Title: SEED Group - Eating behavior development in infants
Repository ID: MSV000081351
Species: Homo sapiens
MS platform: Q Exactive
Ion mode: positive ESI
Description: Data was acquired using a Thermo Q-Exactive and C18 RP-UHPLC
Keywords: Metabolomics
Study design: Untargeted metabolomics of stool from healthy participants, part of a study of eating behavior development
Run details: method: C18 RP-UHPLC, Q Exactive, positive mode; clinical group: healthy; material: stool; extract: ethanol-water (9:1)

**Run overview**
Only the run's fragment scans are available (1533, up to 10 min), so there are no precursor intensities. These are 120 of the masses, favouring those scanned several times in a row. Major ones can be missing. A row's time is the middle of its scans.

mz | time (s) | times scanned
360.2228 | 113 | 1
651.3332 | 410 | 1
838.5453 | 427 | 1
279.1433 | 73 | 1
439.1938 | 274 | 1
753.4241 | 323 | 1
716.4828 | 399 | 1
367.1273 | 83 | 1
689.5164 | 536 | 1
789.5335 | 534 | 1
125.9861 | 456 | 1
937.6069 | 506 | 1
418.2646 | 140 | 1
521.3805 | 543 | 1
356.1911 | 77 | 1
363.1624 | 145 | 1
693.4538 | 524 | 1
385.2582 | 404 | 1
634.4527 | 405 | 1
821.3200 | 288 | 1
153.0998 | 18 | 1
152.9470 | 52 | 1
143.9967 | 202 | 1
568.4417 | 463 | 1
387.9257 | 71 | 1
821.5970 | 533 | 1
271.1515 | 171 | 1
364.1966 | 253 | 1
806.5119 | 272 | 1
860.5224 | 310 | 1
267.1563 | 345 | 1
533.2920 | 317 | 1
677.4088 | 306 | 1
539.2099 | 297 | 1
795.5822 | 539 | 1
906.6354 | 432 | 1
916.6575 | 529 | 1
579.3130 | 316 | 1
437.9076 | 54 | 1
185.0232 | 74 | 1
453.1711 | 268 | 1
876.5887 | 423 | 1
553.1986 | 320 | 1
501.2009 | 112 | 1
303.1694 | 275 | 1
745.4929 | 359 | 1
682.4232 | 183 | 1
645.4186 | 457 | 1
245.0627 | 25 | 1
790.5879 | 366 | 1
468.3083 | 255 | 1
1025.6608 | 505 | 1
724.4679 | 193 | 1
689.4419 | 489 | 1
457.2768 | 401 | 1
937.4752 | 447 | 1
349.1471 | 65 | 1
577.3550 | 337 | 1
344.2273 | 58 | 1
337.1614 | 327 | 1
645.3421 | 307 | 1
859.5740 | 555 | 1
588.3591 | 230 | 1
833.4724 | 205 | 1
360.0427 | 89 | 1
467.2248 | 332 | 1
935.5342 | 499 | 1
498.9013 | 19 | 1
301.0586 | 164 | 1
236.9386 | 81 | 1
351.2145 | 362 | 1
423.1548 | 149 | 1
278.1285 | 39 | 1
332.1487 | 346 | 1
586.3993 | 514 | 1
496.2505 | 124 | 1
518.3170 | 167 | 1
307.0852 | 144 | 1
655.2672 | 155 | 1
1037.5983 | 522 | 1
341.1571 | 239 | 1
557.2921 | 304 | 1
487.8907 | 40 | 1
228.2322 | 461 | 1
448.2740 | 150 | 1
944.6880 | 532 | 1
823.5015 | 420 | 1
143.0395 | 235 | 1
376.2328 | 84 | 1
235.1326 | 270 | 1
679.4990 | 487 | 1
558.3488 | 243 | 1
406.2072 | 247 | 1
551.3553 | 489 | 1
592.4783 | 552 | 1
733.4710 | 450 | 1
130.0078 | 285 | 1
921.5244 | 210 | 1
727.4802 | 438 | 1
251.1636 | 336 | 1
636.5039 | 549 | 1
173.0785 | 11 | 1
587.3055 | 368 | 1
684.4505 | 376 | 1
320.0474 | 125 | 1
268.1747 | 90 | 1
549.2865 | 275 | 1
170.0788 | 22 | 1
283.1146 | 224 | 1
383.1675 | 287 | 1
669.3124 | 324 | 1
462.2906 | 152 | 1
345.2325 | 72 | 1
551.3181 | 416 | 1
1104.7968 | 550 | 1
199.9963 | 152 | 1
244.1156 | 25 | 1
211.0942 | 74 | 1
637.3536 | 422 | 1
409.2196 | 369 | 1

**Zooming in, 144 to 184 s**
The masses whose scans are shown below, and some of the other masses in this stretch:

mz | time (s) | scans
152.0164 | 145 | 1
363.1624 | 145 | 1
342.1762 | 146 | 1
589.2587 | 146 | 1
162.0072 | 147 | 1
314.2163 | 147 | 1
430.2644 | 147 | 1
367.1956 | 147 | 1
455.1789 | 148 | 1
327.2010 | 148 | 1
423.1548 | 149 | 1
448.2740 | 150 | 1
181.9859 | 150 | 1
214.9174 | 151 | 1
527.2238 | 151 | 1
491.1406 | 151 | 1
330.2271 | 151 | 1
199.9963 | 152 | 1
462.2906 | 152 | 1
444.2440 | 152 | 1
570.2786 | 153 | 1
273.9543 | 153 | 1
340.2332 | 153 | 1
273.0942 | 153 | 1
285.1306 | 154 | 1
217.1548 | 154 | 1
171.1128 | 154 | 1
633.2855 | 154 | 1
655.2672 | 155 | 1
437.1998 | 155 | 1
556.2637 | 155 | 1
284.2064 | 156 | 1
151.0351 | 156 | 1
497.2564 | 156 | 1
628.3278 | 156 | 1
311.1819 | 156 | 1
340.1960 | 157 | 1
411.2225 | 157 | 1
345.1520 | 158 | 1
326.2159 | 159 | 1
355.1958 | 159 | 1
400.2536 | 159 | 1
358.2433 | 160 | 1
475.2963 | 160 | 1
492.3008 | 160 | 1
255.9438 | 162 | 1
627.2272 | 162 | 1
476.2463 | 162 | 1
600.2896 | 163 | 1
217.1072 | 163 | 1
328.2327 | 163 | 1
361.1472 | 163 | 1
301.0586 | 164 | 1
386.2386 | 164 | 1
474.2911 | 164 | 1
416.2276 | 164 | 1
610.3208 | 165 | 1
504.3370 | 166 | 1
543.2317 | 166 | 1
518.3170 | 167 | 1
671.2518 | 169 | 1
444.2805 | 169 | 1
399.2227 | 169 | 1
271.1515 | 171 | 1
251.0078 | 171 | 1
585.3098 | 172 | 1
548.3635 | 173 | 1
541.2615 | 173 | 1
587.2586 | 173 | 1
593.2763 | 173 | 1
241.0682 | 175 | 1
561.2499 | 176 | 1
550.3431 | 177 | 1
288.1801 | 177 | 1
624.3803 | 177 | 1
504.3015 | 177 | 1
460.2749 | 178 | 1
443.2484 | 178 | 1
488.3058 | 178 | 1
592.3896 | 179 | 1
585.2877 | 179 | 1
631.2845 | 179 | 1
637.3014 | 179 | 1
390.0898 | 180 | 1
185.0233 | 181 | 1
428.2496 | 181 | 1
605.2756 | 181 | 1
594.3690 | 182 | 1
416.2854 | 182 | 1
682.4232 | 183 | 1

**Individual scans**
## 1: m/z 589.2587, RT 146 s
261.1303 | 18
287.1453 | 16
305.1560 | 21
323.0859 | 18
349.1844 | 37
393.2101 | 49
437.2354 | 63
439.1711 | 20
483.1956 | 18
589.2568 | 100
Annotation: Tentative composition C29H38N3O10+. The selected precursor is its M+1 isotope peak.

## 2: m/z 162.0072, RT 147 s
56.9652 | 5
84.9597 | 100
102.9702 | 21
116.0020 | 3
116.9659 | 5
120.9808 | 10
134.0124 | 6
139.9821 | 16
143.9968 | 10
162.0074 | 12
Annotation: Reads as metal adduct ion.

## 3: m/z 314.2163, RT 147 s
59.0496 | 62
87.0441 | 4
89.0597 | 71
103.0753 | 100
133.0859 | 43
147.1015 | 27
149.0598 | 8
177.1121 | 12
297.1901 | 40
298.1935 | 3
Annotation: Likely hexaethylene glycol monomethyl ether, COCCOCCOCCOCCOCCOCCO (C13H28O7, [M+NH4]+). Class: Organooxygen compounds.
Annotated peaks:
- 59.0496 C3H7O+
- 87.0441 C4H7O2+
- 89.0597 C4H9O2+
- 103.0753 C5H11O2+ (piece *CCOCCOC)
- 147.1015 C7H15O3+ (piece *CCOCCOCCOC)
- 149.0598 C9H9O2+
- 297.1901 C13H29O7+
Candidates for C13H28O7 [M+NH4]+, with the chance of each:
- hexaethylene glycol monomethyl ether, COCCOCCOCCOCCOCCOCCO, p=0.78
- something else, p=0.22

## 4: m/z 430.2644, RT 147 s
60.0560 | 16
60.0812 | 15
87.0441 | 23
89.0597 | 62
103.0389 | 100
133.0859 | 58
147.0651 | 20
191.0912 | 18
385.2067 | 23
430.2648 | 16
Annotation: [M+NH4]+ of C18H36O10; best candidate, uncertain: CCOC(=O)COCCOCCOCCOCCOCCOCCOCCO. Class: Carboxylic acids and derivatives.
Annotated peaks:
- 87.0441 C4H7O2+
- 89.0597 C4H9O2+
- 103.0389 C4H7O3+
- 147.0651 C6H11O4+
- 191.0912 C8H15O5+
- 385.2067 C16H33O10+
- 430.2648 C18H40NO10+ (precursor)
Candidates for C18H36O10 [M+NH4]+, with the chance of each:
- CCOC(=O)COCCOCCOCCOCCOCCOCCOCCO, p=0.66
- COC(=O)CCOCCOCCOCCOCCOCCOCCOCCO, p=0.05
- something else, p=0.29

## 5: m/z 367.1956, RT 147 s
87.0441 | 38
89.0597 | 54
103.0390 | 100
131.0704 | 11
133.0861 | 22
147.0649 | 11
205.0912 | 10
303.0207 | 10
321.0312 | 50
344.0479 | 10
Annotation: Likely formula C16H30O9 ([M+H]+, ion C16H31O9+).
Annotated peaks:
- 87.0441 C4H7O2+
- 89.0597 C4H9O2+
- 103.0390 C4H7O3+
- 131.0704 C6H11O3+
- 147.0649 C6H11O4+
Candidates for C16H30O9 [M+H]+, with the chance of each:
- O=C1COCCOCCOCCOCCOCCOCCOCCO1 (in silico), p=0.17
- something else, p=0.83

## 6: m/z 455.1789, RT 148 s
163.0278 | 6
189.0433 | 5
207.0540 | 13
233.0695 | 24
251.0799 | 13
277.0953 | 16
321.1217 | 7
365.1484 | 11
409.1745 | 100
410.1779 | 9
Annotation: Reads as metal adduct ion.

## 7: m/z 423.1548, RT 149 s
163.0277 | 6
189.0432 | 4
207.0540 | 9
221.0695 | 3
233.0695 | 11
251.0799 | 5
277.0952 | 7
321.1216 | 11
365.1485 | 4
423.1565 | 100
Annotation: Reads as metal adduct ion.

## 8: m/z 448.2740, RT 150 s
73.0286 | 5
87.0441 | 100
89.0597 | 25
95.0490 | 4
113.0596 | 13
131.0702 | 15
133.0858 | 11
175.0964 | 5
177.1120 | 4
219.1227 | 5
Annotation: Tentative composition C18H42NO11+.
Annotated peaks:
- 73.0286 C3H5O2+
- 87.0441 C4H7O2+
- 89.0597 C4H9O2+
- 113.0596 C6H9O2+
- 131.0702 C6H11O3+
- 175.0964 C8H15O4+
- 219.1227 C10H19O5+

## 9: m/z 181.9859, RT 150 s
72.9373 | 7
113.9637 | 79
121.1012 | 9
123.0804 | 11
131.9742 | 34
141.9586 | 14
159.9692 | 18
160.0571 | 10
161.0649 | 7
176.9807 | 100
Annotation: Reads as inorganic or metal-containing ion.

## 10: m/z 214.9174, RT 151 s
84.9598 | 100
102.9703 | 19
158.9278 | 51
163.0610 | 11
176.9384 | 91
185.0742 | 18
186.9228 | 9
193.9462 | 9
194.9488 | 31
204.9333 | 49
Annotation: Reads as inorganic or metal-containing ion.

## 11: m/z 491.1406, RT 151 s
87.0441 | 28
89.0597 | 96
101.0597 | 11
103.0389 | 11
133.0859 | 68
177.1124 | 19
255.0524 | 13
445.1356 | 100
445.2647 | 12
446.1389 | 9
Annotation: Mass differences fit CH2O2 to 445.1356. Low-mass fragments fit 103.0389 C4H7O3+, 101.0597 C5H9O2+, 89.0597 C4H9O2+, 87.0441 C4H7O2+. Formula candidates: C21H23N4O10+ 0.15. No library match.

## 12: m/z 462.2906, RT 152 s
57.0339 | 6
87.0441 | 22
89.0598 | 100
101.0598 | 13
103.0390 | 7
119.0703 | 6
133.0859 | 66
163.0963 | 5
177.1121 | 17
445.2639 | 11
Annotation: Likely formula C19H40O11 ([M+NH4]+, ion C19H44NO11+).
Annotated peaks:
- 57.0339 C3H5O+
- 87.0441 C4H7O2+
- 89.0598 C4H9O2+
- 101.0598 C5H9O2+
- 103.0390 C4H7O3+
- 119.0703 C5H11O3+
- 163.0963 C7H15O4+
- 177.1121 C8H17O4+
- 445.2639 C19H41O11+
Candidates for C19H40O11 [M+NH4]+, with the chance of each:
- OCCOCCOCCOCCOCCOCCOCCOCCOCC(O)CO (in silico), p=0.08
- OCCOCCOCCOCCOCCOCCOCCOCCOCCOCO, p=0.03
- something else, p=0.89

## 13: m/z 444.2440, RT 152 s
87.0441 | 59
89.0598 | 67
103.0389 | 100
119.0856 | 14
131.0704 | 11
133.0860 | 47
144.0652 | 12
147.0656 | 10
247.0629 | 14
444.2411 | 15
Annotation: Likely formula C18H34O11 ([M+NH4]+, ion C18H38NO11+). This scan alone may not settle the call.
Annotated peaks:
- 87.0441 C4H7O2+
- 89.0598 C4H9O2+
- 103.0389 C4H7O3+
- 119.0856 C9H11+
- 131.0704 C6H11O3+
- 147.0656 C6H11O4+
- 444.2411 C18H38NO11+ (precursor)

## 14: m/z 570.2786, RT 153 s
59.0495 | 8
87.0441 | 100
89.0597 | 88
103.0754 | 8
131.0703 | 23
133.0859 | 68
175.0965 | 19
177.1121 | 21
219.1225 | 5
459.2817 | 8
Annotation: Low-mass fragments fit 131.0703 C6H11O3+, 103.0754 C5H11O2+, 89.0597 C4H9O2+, 87.0441 C4H7O2+, 59.0495 C3H7O+. No confident formula. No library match.

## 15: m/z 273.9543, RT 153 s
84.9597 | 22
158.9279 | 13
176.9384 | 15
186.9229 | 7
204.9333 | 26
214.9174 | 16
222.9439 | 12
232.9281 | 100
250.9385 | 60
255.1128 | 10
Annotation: Reads as inorganic or metal-containing ion.

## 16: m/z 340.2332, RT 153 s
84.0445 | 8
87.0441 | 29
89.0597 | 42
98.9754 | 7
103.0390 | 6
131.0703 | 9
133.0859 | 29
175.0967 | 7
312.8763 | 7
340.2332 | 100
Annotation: Low-mass fragments fit 131.0703 C6H11O3+, 103.0390 C4H7O3+, 89.0597 C4H9O2+, 87.0441 C4H7O2+, 84.0445 C4H6NO+. Formula candidates: C15H34NO7+ 0.34. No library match.

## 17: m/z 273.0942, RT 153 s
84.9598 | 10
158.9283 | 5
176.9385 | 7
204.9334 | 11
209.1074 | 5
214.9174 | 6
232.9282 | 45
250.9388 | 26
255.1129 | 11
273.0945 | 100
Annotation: Reads as inorganic or metal-containing ion.

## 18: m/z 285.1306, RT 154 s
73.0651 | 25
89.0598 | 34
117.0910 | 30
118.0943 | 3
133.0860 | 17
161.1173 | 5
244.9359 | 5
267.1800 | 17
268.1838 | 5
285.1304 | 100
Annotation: Likely formula C12H22O6 ([M+Na]+, ion C12H22NaO6+). Another ion of the same compound would help confirm this.
Annotated peaks:
- 73.0651 C4H9O+
- 89.0598 C4H9O2+
- 117.0910 C6H13O2+
- 161.1173 C8H17O3+
- 285.1304 C12H22NaO6+ (precursor)

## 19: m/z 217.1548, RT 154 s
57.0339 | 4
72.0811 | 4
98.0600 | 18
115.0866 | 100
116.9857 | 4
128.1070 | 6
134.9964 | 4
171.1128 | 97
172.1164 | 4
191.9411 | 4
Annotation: Likely formula C10H20N2O3 ([M+H]+, ion C10H21N2O3+). Class: Carboxylic acids and derivatives.
Annotated peaks:
- 57.0339 C3H5O+
- 98.0600 C5H8NO+
- 115.0866 C5H11N2O+
- 128.1070 C7H14NO+
- 171.1128 C8H15N2O2+

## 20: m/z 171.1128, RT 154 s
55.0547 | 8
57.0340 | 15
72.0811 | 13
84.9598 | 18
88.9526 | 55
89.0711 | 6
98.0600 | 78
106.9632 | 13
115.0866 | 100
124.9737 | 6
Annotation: Likely formula C8H14N2O2 ([M+H]+, ion C8H15N2O2+).
Annotated peaks:
- 55.0547 C4H7+
- 57.0340 C3H5O+
- 72.0811 C4H10N+
- 89.0711 C3H9N2O+
- 98.0600 C5H8NO+
- 115.0866 C5H11N2O+

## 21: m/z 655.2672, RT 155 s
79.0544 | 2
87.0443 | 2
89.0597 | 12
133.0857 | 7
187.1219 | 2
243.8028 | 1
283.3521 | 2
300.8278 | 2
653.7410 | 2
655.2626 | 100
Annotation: Low-mass fragments fit 89.0597 C4H9O2+, 87.0443 C4H7O2+, 79.0544 C6H7+. No confident formula. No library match.

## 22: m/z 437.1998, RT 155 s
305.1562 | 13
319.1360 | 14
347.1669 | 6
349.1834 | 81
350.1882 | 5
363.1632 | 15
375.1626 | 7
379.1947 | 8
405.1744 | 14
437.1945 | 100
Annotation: Mass differences fit CH4O to 405.1744. Formula candidates: C23H33O6S+ 0.16. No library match.

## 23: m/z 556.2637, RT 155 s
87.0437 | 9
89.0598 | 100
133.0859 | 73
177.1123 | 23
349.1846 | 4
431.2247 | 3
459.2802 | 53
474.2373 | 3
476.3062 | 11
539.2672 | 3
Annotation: [M+NH4]+ of C20H42O14S; best candidate, uncertain: O=S(=O)(O)OCCOCCOCCOCCOCCOCCOCCOCCOCCOCCO.
Annotated peaks:
- 87.0437 C4H7O2+
- 89.0598 C4H9O2+
- 177.1123 C8H17O4+
- 459.2802 C20H43O11+
Candidates for C20H42O14S [M+NH4]+, with the chance of each:
- O=S(=O)(O)OCCOCCOCCOCCOCCOCCOCCOCCOCCOCCO, p=0.64
- something else, p=0.36

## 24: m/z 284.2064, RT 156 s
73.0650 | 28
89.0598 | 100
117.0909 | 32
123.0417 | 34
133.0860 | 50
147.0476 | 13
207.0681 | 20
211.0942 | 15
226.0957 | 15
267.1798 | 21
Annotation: Tentative composition C12H30NO6+.
Annotated peaks:
- 73.0650 C4H9O+
- 89.0598 C4H9O2+
- 117.0909 C6H13O2+
- 267.1798 C12H27O6+
Candidates for C12H26O6 [M+NH4]+, with the chance of each:
- 3,6,9,12,15-Pentaoxaheptadecan-1-ol, CCOCCOCCOCCOCCOCCO, p=0.14
- something else, p=0.86

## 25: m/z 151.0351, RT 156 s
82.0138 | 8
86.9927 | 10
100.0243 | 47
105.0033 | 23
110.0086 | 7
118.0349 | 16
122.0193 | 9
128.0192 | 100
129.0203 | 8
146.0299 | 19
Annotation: Reads as magnesium adduct ion (MgC5H7N2O2+). This scan alone may not settle the call.

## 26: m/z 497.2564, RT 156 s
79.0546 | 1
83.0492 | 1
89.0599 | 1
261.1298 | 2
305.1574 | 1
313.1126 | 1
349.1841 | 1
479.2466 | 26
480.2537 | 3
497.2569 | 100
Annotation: [M+Na]+ of C20H42O12; a weak lead is OCCOCCOCCOCCOCCOOCCOCCOCCOCCOCCO or something close to it. Another ion of the same compound would help confirm this.
Annotated peaks:
- 83.0492 C5H7O+
- 89.0599 C4H9O2+
- 305.1574 C12H26NaO7+
- 479.2466 C20H40NaO11+
- 497.2569 C20H42NaO12+ (precursor)

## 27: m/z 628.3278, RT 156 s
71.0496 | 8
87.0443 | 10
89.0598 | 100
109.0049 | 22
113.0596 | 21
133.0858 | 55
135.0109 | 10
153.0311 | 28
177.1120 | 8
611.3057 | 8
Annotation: Likely formula C27H45N7O10 ([M+H]+, ion C27H46N7O10+). This scan alone may not settle the call.
Annotated peaks:
- 71.0496 C4H7O+
- 87.0443 C4H7O2+
- 89.0598 C4H9O2+
- 113.0596 C6H9O2+
- 177.1120 C8H17O4+
- 611.3057 C27H43N6O10+

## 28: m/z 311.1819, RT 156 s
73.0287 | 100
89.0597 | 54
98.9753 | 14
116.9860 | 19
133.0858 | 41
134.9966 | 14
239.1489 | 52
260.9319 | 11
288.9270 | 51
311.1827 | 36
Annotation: Low-mass fragments fit 89.0597 C4H9O2+, 73.0287 C3H5O2+. Formula candidates: C12H27N2O7+ 0.47. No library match.

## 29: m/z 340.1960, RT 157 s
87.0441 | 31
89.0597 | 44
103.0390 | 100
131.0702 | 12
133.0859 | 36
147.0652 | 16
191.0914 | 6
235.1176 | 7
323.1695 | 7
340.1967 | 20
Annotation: [M+NH4]+ of C14H26O8; best candidate, uncertain: 1,4,7,10,13,16,19-heptaoxacyclohenicosan-2-one, O=C1COCCOCCOCCOCCOCCOCCO1.
Annotated peaks:
- 87.0441 C4H7O2+
- 89.0597 C4H9O2+
- 103.0390 C4H7O3+
- 131.0702 C6H11O3+
- 147.0652 C6H11O4+
- 191.0914 C8H15O5+
- 235.1176 C10H19O6+
- 323.1695 C14H27O8+
- 340.1967 C14H30NO8+ (precursor)
Candidates for C14H26O8 [M+NH4]+, with the chance of each:
- 1,4,7,10,13,16,19-heptaoxacyclohenicosan-2-one, O=C1COCCOCCOCCOCCOCCOCCO1, p=0.64
- something else, p=0.36

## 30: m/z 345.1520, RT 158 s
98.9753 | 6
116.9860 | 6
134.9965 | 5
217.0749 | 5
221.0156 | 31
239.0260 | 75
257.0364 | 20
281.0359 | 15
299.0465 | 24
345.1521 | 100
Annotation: Appears at about the same time as scan 29, and the two masses fit one molecule, C14H26O8, as [M+NH4]+ there and [M+Na]+ here. That would make the ion C14H26NaO8+.

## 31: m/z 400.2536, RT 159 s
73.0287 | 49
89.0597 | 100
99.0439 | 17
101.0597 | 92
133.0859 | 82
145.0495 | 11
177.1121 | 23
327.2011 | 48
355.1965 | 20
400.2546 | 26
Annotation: Tentative composition C17H38NO9+.
Annotated peaks:
- 73.0287 C3H5O2+
- 89.0597 C4H9O2+
- 99.0439 C5H7O2+
- 101.0597 C5H9O2+
- 145.0495 C6H9O4+
- 177.1121 C8H17O4+
- 327.2011 C14H31O8+
- 355.1965 C15H31O9+
- 400.2546 C17H38NO9+ (precursor)
Candidates for C17H34O9 [M+NH4]+, with the chance of each:
- CCOC(=O)CCOCCOCCOCCOCCOCCOCCO, p=0.46
- something else, p=0.54

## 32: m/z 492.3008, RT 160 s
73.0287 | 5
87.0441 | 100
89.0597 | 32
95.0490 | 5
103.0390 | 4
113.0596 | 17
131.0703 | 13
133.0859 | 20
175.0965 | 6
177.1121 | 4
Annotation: Appears at about the same time as scan 26, and together they fit one molecule, C20H42O12, as [M+Na]+ there and [M+NH4]+ here. [M+NH4]+ of C20H42O12; a weak lead is OCCOCCOCCOCCOCCOOCCOCCOCCOCCOCCO or something close to it.
Annotated peaks:
- 73.0287 C3H5O2+
- 87.0441 C4H7O2+
- 89.0597 C4H9O2+
- 95.0490 C6H7O+
- 103.0390 C4H7O3+
- 113.0596 C6H9O2+
- 131.0703 C6H11O3+
- 175.0965 C8H15O4+
- 177.1121 C8H17O4+
Candidates for C20H42O12 [M+NH4]+, with the chance of each:
- OCCOCCOCCOCCOCCOOCCOCCOCCOCCOCCO, p=0.20
- something else, p=0.80

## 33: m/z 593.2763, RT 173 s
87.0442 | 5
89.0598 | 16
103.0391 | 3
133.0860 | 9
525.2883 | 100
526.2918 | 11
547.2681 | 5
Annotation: Low-mass fragments fit 89.0598 C4H9O2+, 87.0442 C4H7O2+. Formula candidates: C29H46NaO9S+ 0.25; C31H45O9S+ 0.11. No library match.

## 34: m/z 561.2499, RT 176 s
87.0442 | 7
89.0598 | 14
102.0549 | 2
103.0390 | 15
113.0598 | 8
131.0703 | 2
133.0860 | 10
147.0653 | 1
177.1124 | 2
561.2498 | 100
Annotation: Formula candidates: C21H41N2O15+ 0.83. If C21H41N2O15+: assigned product ions: 177.1124 C8H17O4+, 147.0653 C6H11O4+, 131.0703 C6H11O3+, 113.0598 C6H9O2+, 103.0390 C4H7O3+, 102.0549 C4H8NO2+, 89.0598 C4H9O2+, 87.0442 C4H7O2+. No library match.

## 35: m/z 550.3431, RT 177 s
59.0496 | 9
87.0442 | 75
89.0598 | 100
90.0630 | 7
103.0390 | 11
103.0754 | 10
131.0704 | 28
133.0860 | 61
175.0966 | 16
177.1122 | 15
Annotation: Likely formula C23H48O13 ([M+NH4]+, ion C23H52NO13+).
Annotated peaks:
- 59.0496 C3H7O+
- 87.0442 C4H7O2+
- 89.0598 C4H9O2+
- 103.0390 C4H7O3+
- 103.0754 C5H11O2+
- 131.0704 C6H11O3+
- 175.0966 C8H15O4+
- 177.1122 C8H17O4+

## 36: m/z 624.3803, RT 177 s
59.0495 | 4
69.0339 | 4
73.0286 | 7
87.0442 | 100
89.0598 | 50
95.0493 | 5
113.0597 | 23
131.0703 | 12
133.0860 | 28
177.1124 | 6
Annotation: Low-mass fragments fit 131.0703 C6H11O3+, 113.0597 C6H9O2+, 95.0493 C6H7O+, 89.0598 C4H9O2+, 87.0442 C4H7O2+, 73.0286 C3H5O2+. No confident formula. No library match.

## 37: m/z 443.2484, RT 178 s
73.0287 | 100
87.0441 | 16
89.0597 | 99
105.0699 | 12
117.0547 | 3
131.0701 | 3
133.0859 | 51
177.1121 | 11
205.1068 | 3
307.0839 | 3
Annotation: Likely formula C19H38O11 ([M+H]+, ion C19H39O11+).
Annotated peaks:
- 73.0287 C3H5O2+
- 87.0441 C4H7O2+
- 89.0597 C4H9O2+
- 105.0699 C8H9+
- 177.1121 C8H17O4+
Candidates for C19H38O11 [M+H]+, with the chance of each:
- O=COCCOCCOCCOCCOCCOCCOCCOCCOCCO (in silico), p=0.17
- O=C(O)CCOCCOCCOCCOCCOCCOCCOCCOCCO, p=0.05
- something else, p=0.78

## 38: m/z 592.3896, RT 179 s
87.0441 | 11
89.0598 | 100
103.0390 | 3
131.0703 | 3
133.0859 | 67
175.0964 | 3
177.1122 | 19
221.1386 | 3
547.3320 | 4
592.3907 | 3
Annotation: Likely formula C26H54O13 ([M+NH4]+, ion C26H58NO13+). Class: Organooxygen compounds.
Annotated peaks:
- 87.0441 C4H7O2+
- 89.0598 C4H9O2+
- 177.1122 C8H17O4+
- 547.3320 C24H51O13+
- 592.3907 C26H58NO13+ (precursor)
Candidates for C26H54O13 [M+NH4]+, with the chance of each:
- CCOCCOCCOCCOCCOCCOCCOCCOCCOCCOCCOCCOCCO, p=0.43
- OCCOCCOCCOCCOCCOCCCCOCCOCCOCCOCCOCCOCCO, p=0.05
- something else, p=0.52

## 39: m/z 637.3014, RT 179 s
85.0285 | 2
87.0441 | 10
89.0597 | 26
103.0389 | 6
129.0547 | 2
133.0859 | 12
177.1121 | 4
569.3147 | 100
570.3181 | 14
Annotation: Low-mass fragments fit 103.0389 C4H7O3+, 89.0597 C4H9O2+, 87.0441 C4H7O2+. Formula candidates: C33H49O10S+ 0.08. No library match.

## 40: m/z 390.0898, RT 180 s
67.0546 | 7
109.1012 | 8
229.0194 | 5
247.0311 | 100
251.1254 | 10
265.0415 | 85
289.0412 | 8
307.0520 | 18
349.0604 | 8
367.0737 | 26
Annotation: Low-mass fragments fit 109.1012 C8H13+, 67.0546 C5H7+. No confident formula. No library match.

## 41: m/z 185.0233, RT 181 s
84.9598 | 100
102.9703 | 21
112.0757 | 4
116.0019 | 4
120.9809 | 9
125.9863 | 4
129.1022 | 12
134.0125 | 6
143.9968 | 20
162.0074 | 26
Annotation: Reads as calcium adduct ion (CaC5H9N2O3+).

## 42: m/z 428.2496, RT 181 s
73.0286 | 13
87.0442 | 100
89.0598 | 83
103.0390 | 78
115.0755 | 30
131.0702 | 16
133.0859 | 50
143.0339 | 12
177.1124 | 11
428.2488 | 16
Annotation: Likely formula C18H34O10 ([M+NH4]+, ion C18H38NO10+).
Annotated peaks:
- 73.0286 C3H5O2+
- 87.0442 C4H7O2+
- 89.0598 C4H9O2+
- 103.0390 C4H7O3+
- 115.0755 C6H11O2+
- 131.0702 C6H11O3+
- 143.0339 C6H7O4+
- 177.1124 C8H17O4+
- 428.2488 C18H38NO10+ (precursor)
Candidates for C18H34O10 [M+NH4]+, with the chance of each:
- O=C1COCCOCCOCCOCCOCCOCCOCCOCCO1 (in silico), p=0.19
- something else, p=0.81

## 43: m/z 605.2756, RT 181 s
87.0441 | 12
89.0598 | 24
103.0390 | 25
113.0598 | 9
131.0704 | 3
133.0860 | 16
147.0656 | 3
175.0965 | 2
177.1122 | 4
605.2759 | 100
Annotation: Low-mass fragments fit 131.0704 C6H11O3+, 113.0598 C6H9O2+, 103.0390 C4H7O3+, 89.0598 C4H9O2+, 87.0441 C4H7O2+. Formula candidates: C35H41O9+ 0.13. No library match.

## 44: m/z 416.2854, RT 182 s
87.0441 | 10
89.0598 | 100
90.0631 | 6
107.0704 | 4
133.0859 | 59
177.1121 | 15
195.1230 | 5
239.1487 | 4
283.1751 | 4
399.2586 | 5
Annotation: Likely formula C18H38O9 ([M+NH4]+, ion C18H42NO9+).
Annotated peaks:
- 87.0441 C4H7O2+
- 89.0598 C4H9O2+
- 107.0704 C4H11O3+
- 177.1121 C8H17O4+
- 195.1230 C8H19O5+
- 239.1487 C10H23O6+
- 283.1751 C12H27O7+
- 399.2586 C18H39O9+
Candidates for C18H38O9 [M+NH4]+, with the chance of each:
- 3,6,9,12,15,18,21,24-octaoxahexacosan-1-ol, CCOCCOCCOCCOCCOCCOCCOCCOCCO, p=0.41
- something else, p=0.59

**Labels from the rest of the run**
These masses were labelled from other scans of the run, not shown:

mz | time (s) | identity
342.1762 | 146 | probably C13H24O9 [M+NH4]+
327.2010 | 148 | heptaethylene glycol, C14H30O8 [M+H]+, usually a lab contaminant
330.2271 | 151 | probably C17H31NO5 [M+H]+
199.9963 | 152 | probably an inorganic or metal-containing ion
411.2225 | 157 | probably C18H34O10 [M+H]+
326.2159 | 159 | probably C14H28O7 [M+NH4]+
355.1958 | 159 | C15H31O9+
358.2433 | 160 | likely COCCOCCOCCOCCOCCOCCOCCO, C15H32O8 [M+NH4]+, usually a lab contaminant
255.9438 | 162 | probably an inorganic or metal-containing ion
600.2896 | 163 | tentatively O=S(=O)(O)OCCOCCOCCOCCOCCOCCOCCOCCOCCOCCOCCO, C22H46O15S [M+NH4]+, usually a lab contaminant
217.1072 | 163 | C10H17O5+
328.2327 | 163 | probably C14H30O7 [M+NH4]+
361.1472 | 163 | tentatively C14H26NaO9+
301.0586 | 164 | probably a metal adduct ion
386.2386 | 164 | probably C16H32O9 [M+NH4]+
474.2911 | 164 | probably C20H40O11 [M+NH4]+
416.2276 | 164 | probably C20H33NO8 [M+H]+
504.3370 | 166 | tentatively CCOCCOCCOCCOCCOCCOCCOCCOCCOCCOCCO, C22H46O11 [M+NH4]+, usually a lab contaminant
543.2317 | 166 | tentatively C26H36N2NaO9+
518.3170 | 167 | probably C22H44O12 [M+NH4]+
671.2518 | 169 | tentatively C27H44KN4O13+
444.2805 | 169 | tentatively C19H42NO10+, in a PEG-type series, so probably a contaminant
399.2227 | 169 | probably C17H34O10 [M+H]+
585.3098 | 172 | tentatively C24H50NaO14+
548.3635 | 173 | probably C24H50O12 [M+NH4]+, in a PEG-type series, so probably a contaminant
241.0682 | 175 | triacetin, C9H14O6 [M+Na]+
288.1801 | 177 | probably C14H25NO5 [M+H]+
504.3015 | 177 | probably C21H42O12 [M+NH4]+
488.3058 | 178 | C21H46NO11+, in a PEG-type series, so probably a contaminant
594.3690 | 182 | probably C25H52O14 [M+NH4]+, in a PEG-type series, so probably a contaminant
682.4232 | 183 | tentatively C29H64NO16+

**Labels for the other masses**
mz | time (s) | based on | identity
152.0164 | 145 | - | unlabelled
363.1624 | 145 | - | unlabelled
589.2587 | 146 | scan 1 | perhaps an isotope peak of C29H38N3O10+
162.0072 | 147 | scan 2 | probably a metal adduct ion
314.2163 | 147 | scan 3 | likely hexaethylene glycol monomethyl ether, C13H28O7 [M+NH4]+, usually a lab contaminant
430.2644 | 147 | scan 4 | tentatively CCOC(=O)COCCOCCOCCOCCOCCOCCOCCO, C18H36O10 [M+NH4]+, usually a lab contaminant
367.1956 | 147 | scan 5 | probably C16H30O9 [M+H]+
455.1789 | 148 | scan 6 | probably a metal adduct ion
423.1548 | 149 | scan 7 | probably a metal adduct ion
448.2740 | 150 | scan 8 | tentatively C18H42NO11+
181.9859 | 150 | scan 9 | probably an inorganic or metal-containing ion
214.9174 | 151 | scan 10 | probably an inorganic or metal-containing ion
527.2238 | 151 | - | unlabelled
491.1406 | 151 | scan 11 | unlabelled
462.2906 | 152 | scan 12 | probably C19H40O11 [M+NH4]+, in a PEG-type series, so probably a contaminant
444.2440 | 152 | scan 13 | probably C18H34O11 [M+NH4]+
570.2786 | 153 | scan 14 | unlabelled
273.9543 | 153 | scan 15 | probably an inorganic or metal-containing ion
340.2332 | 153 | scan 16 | unlabelled
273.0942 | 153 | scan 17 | probably an inorganic or metal-containing ion
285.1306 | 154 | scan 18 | probably C12H22O6 [M+Na]+
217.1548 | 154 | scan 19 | probably C10H20N2O3 [M+H]+
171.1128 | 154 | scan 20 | probably C8H14N2O2 [M+H]+
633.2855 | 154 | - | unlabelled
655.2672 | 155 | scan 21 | unlabelled
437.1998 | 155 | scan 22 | unlabelled
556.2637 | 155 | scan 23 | tentatively O=S(=O)(O)OCCOCCOCCOCCOCCOCCOCCOCCOCCOCCO, C20H42O14S [M+NH4]+, usually a lab contaminant
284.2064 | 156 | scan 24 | tentatively C12H30NO6+
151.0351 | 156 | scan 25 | probably a magnesium adduct ion
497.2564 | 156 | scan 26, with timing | probably [M+Na]+ of the molecule that gives 492.3008 (tentatively OCCOCCOCCOCCOCCOOCCOCCOCCOCCOCCO or an isomer), usually a lab contaminant
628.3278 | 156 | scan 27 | probably C27H45N7O10 [M+H]+
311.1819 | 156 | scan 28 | unlabelled
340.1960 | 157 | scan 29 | tentatively 1,4,7,10,13,16,19-heptaoxacyclohenicosan-2-one, C14H26O8 [M+NH4]+, usually a lab contaminant
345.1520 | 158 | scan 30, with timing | probably [M+Na]+ of the molecule that gives 340.1960 (C14H26O8), usually a lab contaminant
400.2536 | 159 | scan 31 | tentatively C17H38NO9+, in a PEG-type series, so probably a contaminant
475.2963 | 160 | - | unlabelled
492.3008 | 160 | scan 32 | tentatively OCCOCCOCCOCCOCCOOCCOCCOCCOCCOCCO or an isomer, C20H42O12 [M+NH4]+, usually a lab contaminant
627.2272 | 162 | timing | probably [M+2Na-H]+ of the molecule that gives 600.2896 (tentatively O=S(=O)(O)OCCOCCOCCOCCOCCOCCOCCOCCOCCOCCOCCO), usually a lab contaminant
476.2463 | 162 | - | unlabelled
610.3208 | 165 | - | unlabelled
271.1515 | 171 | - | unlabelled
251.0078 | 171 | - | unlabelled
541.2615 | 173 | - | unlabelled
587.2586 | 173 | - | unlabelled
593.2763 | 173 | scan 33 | unlabelled
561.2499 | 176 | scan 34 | unlabelled
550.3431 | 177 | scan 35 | probably C23H48O13 [M+NH4]+, in a PEG-type series, so probably a contaminant
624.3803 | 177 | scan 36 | unlabelled
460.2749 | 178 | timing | probably [M+NH4]+ of the molecule that gives 443.2484 (C19H38O11)
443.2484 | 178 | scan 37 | probably C19H38O11 [M+H]+
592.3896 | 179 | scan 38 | probably C26H54O13 [M+NH4]+, in a PEG-type series, so probably a contaminant
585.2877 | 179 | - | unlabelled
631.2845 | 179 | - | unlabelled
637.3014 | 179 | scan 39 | unlabelled
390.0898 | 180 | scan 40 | unlabelled
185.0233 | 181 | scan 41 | probably a calcium adduct ion
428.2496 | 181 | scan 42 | probably C18H34O10 [M+NH4]+
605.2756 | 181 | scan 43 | unlabelled
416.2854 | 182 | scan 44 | probably C18H38O9 [M+NH4]+

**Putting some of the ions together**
- At 157 s, 2 masses probably come from one molecule, tentatively 1,4,7,10,13,16,19-heptaoxacyclohenicosan-2-one (C14H26O8), usually a lab contaminant: 340.1960 [M+NH4]+ and 345.1520 [M+Na]+.
- At 160 s, 2 masses probably come from one molecule, tentatively OCCOCCOCCOCCOCCOOCCOCCOCCOCCOCCO or an isomer (C20H42O12), usually a lab contaminant: 492.3008 [M+NH4]+ and 497.2564 [M+Na]+.
- At 163 s, 2 masses probably come from one molecule, tentatively O=S(=O)(O)OCCOCCOCCOCCOCCOCCOCCOCCOCCOCCOCCO (C22H46O15S), usually a lab contaminant: 600.2896 [M+NH4]+ and 627.2272 [M+2Na-H]+.
- At 178 s, 2 masses probably come from one molecule, C19H38O11: 443.2484 [M+H]+ and 460.2749 [M+NH4]+.